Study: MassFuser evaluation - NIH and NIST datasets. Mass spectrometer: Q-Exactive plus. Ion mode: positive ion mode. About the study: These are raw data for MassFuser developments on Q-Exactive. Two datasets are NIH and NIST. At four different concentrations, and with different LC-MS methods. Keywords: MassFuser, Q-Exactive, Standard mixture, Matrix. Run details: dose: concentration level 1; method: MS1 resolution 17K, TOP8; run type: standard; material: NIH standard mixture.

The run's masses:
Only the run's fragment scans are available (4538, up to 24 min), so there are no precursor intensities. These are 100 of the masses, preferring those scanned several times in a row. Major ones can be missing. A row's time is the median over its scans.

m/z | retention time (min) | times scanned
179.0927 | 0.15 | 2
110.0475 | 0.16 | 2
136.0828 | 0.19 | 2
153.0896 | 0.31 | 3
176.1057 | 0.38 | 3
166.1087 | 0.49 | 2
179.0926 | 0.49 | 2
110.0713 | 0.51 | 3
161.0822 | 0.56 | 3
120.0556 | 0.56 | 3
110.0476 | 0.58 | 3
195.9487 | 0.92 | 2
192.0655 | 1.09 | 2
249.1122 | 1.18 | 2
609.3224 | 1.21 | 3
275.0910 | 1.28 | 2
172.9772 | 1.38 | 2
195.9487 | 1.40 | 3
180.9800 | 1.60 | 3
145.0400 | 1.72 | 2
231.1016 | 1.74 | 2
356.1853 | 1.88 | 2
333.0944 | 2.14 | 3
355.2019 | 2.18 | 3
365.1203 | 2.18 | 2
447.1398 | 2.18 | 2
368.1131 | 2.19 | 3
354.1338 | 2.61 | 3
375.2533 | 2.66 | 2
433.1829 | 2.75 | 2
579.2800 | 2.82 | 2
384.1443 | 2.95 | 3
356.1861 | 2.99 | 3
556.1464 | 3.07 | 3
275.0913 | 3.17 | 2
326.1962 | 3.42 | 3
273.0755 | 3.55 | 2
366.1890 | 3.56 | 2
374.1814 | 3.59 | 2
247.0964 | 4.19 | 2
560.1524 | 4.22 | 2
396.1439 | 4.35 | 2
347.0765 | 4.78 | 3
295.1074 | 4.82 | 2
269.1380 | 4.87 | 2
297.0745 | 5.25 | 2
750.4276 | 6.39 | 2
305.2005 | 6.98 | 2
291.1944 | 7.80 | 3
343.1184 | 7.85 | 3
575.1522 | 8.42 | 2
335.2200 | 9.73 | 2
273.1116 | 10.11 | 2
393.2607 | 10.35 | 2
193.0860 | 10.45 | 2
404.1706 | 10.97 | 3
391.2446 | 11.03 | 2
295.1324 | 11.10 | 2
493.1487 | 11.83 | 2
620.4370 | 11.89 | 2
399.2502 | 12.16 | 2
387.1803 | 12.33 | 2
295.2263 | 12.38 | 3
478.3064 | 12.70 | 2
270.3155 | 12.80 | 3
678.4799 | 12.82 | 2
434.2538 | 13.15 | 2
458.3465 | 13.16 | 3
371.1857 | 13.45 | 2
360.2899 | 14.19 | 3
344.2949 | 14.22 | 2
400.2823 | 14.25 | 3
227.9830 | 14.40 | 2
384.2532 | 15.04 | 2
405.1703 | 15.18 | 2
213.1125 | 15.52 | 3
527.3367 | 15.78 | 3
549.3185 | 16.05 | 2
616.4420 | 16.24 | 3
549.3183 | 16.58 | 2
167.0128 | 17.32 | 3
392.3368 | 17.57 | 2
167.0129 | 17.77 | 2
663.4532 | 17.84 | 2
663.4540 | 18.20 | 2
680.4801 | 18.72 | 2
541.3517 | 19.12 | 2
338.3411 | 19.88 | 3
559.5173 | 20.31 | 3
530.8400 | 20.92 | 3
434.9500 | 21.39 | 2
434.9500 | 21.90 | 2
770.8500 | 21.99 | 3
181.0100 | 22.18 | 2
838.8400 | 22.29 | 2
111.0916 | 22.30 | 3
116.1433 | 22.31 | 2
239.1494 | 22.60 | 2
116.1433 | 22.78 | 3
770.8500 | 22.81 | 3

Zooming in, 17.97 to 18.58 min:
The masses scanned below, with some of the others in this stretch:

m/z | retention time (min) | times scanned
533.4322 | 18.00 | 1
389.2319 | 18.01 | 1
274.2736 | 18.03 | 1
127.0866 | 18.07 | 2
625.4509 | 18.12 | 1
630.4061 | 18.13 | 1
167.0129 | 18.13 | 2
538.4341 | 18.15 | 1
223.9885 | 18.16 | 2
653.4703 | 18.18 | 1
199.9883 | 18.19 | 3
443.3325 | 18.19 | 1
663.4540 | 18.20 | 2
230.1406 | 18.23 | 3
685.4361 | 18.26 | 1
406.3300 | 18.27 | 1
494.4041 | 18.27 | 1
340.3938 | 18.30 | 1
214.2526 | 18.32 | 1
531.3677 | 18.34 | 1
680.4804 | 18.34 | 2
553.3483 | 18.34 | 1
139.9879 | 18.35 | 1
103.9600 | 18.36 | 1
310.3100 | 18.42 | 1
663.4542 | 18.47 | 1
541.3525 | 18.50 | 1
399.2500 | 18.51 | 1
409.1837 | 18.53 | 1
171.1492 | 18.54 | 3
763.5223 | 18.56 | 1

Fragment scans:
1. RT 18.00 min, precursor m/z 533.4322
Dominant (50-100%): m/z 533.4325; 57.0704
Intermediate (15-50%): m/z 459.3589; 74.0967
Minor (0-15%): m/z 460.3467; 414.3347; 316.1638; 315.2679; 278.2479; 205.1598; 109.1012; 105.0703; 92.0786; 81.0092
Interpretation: Best ion formula, uncertain: C32H57N2O4+. Estimated probability 0.77.
Assigned peaks:
  57.0704 C4H9+
  74.0967 C4H12N+
  81.0092 C3HN2O+
  105.0703 C8H9+
  109.1012 C8H13+
  205.1598 C14H21O+
  278.2479 C18H32NO+
  315.2679 C22H35O+
  459.3589 C28H47N2O3+ (C4H10O lost)
  533.4325 C32H57N2O4+ precursor

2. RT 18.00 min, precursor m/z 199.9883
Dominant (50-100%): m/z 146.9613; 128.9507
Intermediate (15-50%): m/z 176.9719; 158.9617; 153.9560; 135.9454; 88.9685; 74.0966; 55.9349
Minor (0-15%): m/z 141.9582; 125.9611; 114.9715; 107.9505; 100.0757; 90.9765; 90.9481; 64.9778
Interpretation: Reads as inorganic or metal-containing ion. Estimated probability 0.80.

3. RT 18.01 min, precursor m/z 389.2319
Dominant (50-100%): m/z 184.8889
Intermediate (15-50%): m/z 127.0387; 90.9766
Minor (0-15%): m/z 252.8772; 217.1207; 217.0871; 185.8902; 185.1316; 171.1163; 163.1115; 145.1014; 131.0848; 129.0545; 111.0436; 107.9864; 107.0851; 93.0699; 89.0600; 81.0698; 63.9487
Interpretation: Best ion formula, uncertain: C23H33O5+. This scan alone may not settle the call. Some main peaks are unassigned, so the spectrum may be mixed.

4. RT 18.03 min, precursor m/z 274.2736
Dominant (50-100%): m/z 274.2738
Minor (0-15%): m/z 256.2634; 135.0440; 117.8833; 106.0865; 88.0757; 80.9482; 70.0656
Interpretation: Composition C16H36NO2+; not identified further.

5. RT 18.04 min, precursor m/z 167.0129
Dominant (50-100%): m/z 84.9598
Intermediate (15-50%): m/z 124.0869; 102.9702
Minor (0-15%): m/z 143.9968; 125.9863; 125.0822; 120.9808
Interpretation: Reads as inorganic or metal-containing ion. Estimated probability 0.80.

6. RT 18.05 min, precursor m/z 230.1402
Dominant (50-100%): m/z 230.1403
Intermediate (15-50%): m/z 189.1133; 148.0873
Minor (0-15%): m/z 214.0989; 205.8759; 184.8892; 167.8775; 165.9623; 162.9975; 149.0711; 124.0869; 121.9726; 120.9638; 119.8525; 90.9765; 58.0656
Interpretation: Composition C12H16N5+; not identified further. This scan alone may not settle the call. Estimated probability 0.98.
Assigned peaks:
  58.0656 C3H8N+
  124.0869 C6H10N3+
  148.0873 C8H10N3+ (C4H6N2 lost)
  189.1133 C10H13N4+ (C2H3N lost)
  230.1403 C12H16N5+ precursor

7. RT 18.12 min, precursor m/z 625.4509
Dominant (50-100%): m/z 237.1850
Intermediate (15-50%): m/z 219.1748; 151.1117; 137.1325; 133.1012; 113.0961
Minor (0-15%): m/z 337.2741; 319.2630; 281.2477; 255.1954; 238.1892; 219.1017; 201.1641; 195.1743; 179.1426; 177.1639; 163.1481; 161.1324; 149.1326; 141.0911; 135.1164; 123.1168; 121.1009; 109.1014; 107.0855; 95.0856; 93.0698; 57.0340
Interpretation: Formula candidates: C32H65O11+ 0.29. Low-mass fragments fit 163.1481 C12H19+, 161.1324 C12H17+, 151.1117 C10H15O+, 149.1326 C11H17+, 141.0911 C8H13O2+, 137.1325 C10H17+, 135.1164 C10H15+, 133.1012 C10H13+, 123.1168 C9H15+, 121.1009 C9H13+, 113.0961 C7H13O+, 109.1014 C8H13+, 107.0855 C8H11+, 95.0856 C7H11+, 93.0698 C7H9+, 57.0340 C3H5O+.

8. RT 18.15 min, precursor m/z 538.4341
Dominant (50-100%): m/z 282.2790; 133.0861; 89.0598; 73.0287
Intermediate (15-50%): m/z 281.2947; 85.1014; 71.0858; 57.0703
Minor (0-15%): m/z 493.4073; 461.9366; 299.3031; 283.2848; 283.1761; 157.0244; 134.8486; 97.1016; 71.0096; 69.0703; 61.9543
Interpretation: Best ion formula, uncertain: C28H60NO8+. Estimated probability 0.82.
Assigned peaks:
  57.0703 C4H9+
  69.0703 C5H9+
  71.0858 C5H11+
  73.0287 C3H5O2+
  85.1014 C6H13+
  97.1016 C7H13+
  282.2790 C18H36NO+
  283.1761 C12H27O7+

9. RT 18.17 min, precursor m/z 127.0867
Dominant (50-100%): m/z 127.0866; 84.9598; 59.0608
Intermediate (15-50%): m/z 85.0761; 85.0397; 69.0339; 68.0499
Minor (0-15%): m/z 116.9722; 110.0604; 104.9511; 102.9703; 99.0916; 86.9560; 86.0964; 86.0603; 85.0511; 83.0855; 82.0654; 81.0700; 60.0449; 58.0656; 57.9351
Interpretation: Ion C6H11N2O+, likely [M+H]+ of C6H10N2O; structure open. Estimated probability 0.88.
Assigned peaks:
  58.0656 C3H8N+ (C3H3NO lost)
  59.0608 C2H7N2+ (C4H4O lost)
  60.0449 C2H6NO+ (C4H5N lost)
  68.0499 C4H6N+ (C2H5NO lost)
  69.0339 C4H5O+ (C2H6N2 lost)
  82.0654 C5H8N+ (CH3NO lost)
  85.0397 C3H5N2O+ (C3H6 lost)
  85.0761 C4H9N2+ (C2H2O lost)
  86.0603 C4H8NO+ (C2H3N lost)
  99.0916 C5H11N2+ (CO lost)
  110.0604 C6H8NO+ (NH3 lost)
  127.0866 C6H11N2O+ precursor
Chance of each structure for C6H10N2O [M+H]+:
  2,4-dimethyl-4,5-dihydro-1H-pyrimidin-6-one, CC1=NC(C)CC(=O)N1 (43%)
  2-methyl-1,4,5,6-tetrahydro-1,3-diazepin-7-one, CC1=NCCCC(=O)N1 (5%)
  CC=CC(=O)NC(C)=N (in silico) (3%)
  not listed (49%)

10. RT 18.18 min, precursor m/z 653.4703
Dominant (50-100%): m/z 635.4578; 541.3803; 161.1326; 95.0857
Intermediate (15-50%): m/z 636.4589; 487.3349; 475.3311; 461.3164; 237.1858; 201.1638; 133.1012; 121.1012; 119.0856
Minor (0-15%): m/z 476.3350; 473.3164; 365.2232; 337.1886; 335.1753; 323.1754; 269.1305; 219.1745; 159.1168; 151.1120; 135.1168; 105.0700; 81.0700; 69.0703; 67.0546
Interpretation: Precursor loses H2O to 635.4578. Low-mass fragments fit 161.1326 C12H17+, 159.1168 C12H15+, 151.1120 C10H15O+, 135.1168 C10H15+, 133.1012 C10H13+, 121.1012 C9H13+, 119.0856 C9H11+, 105.0700 C8H9+, 95.0857 C7H11+, 81.0700 C6H9+, 69.0703 C5H9+, 67.0546 C5H7+.

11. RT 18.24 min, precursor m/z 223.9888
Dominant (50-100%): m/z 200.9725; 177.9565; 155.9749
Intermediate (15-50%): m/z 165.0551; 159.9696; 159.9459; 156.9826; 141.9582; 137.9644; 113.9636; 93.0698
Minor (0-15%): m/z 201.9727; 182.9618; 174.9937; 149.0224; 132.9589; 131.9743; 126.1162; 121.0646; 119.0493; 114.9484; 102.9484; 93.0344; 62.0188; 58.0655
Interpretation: Reads as inorganic or metal-containing ion. Estimated probability 0.80.

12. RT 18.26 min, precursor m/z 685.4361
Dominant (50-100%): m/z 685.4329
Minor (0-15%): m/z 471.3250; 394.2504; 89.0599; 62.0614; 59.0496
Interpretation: Composition C42H63NaO4P+; not identified further. Another ion of the same compound would help confirm this.

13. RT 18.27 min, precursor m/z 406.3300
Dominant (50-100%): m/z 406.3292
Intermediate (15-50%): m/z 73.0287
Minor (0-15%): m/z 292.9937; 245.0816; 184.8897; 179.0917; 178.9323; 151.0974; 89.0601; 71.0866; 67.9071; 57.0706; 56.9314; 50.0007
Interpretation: Low-mass fragments fit 89.0601 C4H9O2+, 73.0287 C3H5O2+, 57.0706 C4H9+.

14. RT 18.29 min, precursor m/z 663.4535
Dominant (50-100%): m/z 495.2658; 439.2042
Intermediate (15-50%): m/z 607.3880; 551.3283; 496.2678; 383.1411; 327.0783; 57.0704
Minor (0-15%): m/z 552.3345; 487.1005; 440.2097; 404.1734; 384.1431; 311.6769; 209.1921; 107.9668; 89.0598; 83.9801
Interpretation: Level 3: C42H63O4P | [M+H]+ | Tris(2,4-di-tert-butylphenyl)phosphate or isomer | c1c(C(C)(C)C)ccc(OP(=O)(Oc2ccc(C(C)(C)C)cc2C(C)(C)C)Oc2ccc(C(C)(C)C)cc2C(C)(C)C)c1C(C)(C)C.
Assigned peaks:
  327.0783 C18H16O4P+
  383.1411 C22H24O4P+
  439.2042 C26H32O4P+
  495.2658 C30H40O4P+
  551.3283 C34H48O4P+

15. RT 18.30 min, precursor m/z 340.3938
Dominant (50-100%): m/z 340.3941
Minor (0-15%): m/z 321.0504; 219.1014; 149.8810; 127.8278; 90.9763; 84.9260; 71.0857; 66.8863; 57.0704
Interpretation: Best ion formula, uncertain: C23H50N+. Estimated probability 0.72.
Assigned peaks:
  57.0704 C4H9+
  71.0857 C5H11+
  340.3941 C23H50N+ precursor

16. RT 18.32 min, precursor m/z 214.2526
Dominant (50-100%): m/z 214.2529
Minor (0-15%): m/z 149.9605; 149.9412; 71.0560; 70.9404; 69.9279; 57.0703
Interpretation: Best ion formula, uncertain: C14H32N+.

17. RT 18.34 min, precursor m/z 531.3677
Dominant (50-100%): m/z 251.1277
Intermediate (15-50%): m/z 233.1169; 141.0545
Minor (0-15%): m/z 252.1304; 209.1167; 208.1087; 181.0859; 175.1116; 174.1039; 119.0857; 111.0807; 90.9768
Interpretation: Best ion formula, uncertain: C32H51O6+. Estimated probability 0.63.
Assigned peaks:
  111.0807 C7H11O+
  119.0857 C9H11+
  141.0545 C7H9O3+
  181.0859 C10H13O3+
  209.1167 C12H17O3+
  233.1169 C14H17O3+
  251.1277 C14H19O4+

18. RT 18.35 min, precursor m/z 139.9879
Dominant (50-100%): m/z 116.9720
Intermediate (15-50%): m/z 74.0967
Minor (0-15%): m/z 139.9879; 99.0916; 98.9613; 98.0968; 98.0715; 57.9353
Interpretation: Probably not a sample metabolite as such: nickel adduct ion, NiC4H6N2+. Estimated probability 0.60.

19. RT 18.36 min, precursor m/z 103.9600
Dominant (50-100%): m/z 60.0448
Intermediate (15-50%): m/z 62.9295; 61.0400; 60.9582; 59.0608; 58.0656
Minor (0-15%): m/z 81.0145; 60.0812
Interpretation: Unknown.

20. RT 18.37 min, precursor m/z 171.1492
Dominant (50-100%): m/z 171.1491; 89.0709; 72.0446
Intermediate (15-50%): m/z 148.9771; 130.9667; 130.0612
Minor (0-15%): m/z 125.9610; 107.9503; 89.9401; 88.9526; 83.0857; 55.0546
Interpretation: Likely 3-Cyclohexyl-1,1-dimethylurea, CN(C)C(=O)NC1CCCCC1 (C9H18N2O, [M+H]+). Estimated probability 0.75.
Assigned peaks:
  55.0546 C4H7+
  72.0446 C3H6NO+ (C6H13N lost)
  83.0857 C6H11+ (*C1CCCCC1)
  89.0709 C3H9N2O+ (C6H10 lost)
  171.1491 C9H19N2O+ precursor
Chance of each structure for C9H18N2O [M+H]+:
  3-Cyclohexyl-1,1-dimethylurea, CN(C)C(=O)NC1CCCCC1 (75%)
  not listed (25%)

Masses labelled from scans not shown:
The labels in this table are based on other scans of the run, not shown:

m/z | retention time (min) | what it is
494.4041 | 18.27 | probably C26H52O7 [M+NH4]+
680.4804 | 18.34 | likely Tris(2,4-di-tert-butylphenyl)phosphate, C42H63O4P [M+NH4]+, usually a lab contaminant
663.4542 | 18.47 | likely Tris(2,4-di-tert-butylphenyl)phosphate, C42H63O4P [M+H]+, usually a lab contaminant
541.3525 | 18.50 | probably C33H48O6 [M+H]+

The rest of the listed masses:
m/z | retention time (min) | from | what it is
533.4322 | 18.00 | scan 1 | tentatively C32H57N2O4+
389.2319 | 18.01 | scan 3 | tentatively C23H33O5+ (the spectrum may be mixed)
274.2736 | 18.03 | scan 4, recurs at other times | probably C16H36NO2+ (perhaps background, or a peak's tail)
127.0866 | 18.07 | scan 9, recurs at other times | probably C6H10N2O [M+H]+ (perhaps background, or a peak's tail)
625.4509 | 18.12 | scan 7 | not assigned
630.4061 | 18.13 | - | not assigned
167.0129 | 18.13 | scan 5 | probably an inorganic or metal-containing ion
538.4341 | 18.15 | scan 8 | tentatively C28H60NO8+
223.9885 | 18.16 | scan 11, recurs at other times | probably an inorganic or metal-containing ion (perhaps background, or a peak's tail)
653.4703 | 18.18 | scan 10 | not assigned
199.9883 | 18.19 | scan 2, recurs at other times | probably an inorganic or metal-containing ion (perhaps background, or a peak's tail)
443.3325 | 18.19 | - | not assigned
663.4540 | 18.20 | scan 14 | tentatively Tris(2,4-di-tert-butylphenyl)phosphate or an isomer, C42H63O4P [M+H]+, usually a lab contaminant
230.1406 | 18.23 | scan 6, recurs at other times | probably C12H16N5+ (perhaps background, or a peak's tail)
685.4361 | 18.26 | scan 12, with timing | probably [M+Na]+ of the molecule that gives 663.4540 (tentatively Tris(2,4-di-tert-butylphenyl)phosphate or an isomer), usually a lab contaminant
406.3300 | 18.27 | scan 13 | not assigned
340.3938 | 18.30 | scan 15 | tentatively C23H50N+
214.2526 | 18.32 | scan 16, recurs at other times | tentatively C14H32N+ (perhaps background, or a peak's tail)
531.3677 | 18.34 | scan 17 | tentatively C32H51O6+
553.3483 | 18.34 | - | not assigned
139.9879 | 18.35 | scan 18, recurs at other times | probably a nickel adduct ion (perhaps background, or a peak's tail)
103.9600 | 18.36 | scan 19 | not assigned
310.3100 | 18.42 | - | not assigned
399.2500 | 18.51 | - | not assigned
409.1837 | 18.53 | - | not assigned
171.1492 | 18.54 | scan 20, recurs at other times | likely 3-Cyclohexyl-1,1-dimethylurea, C9H18N2O [M+H]+ (perhaps background, or a peak's tail)
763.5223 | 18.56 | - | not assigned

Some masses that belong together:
- At 18.20 min, 2 masses probably come from one molecule, tentatively Tris(2,4-di-tert-butylphenyl)phosphate or an isomer (C42H63O4P), usually a lab contaminant: 663.4540 [M+H]+ and 685.4361 [M+Na]+.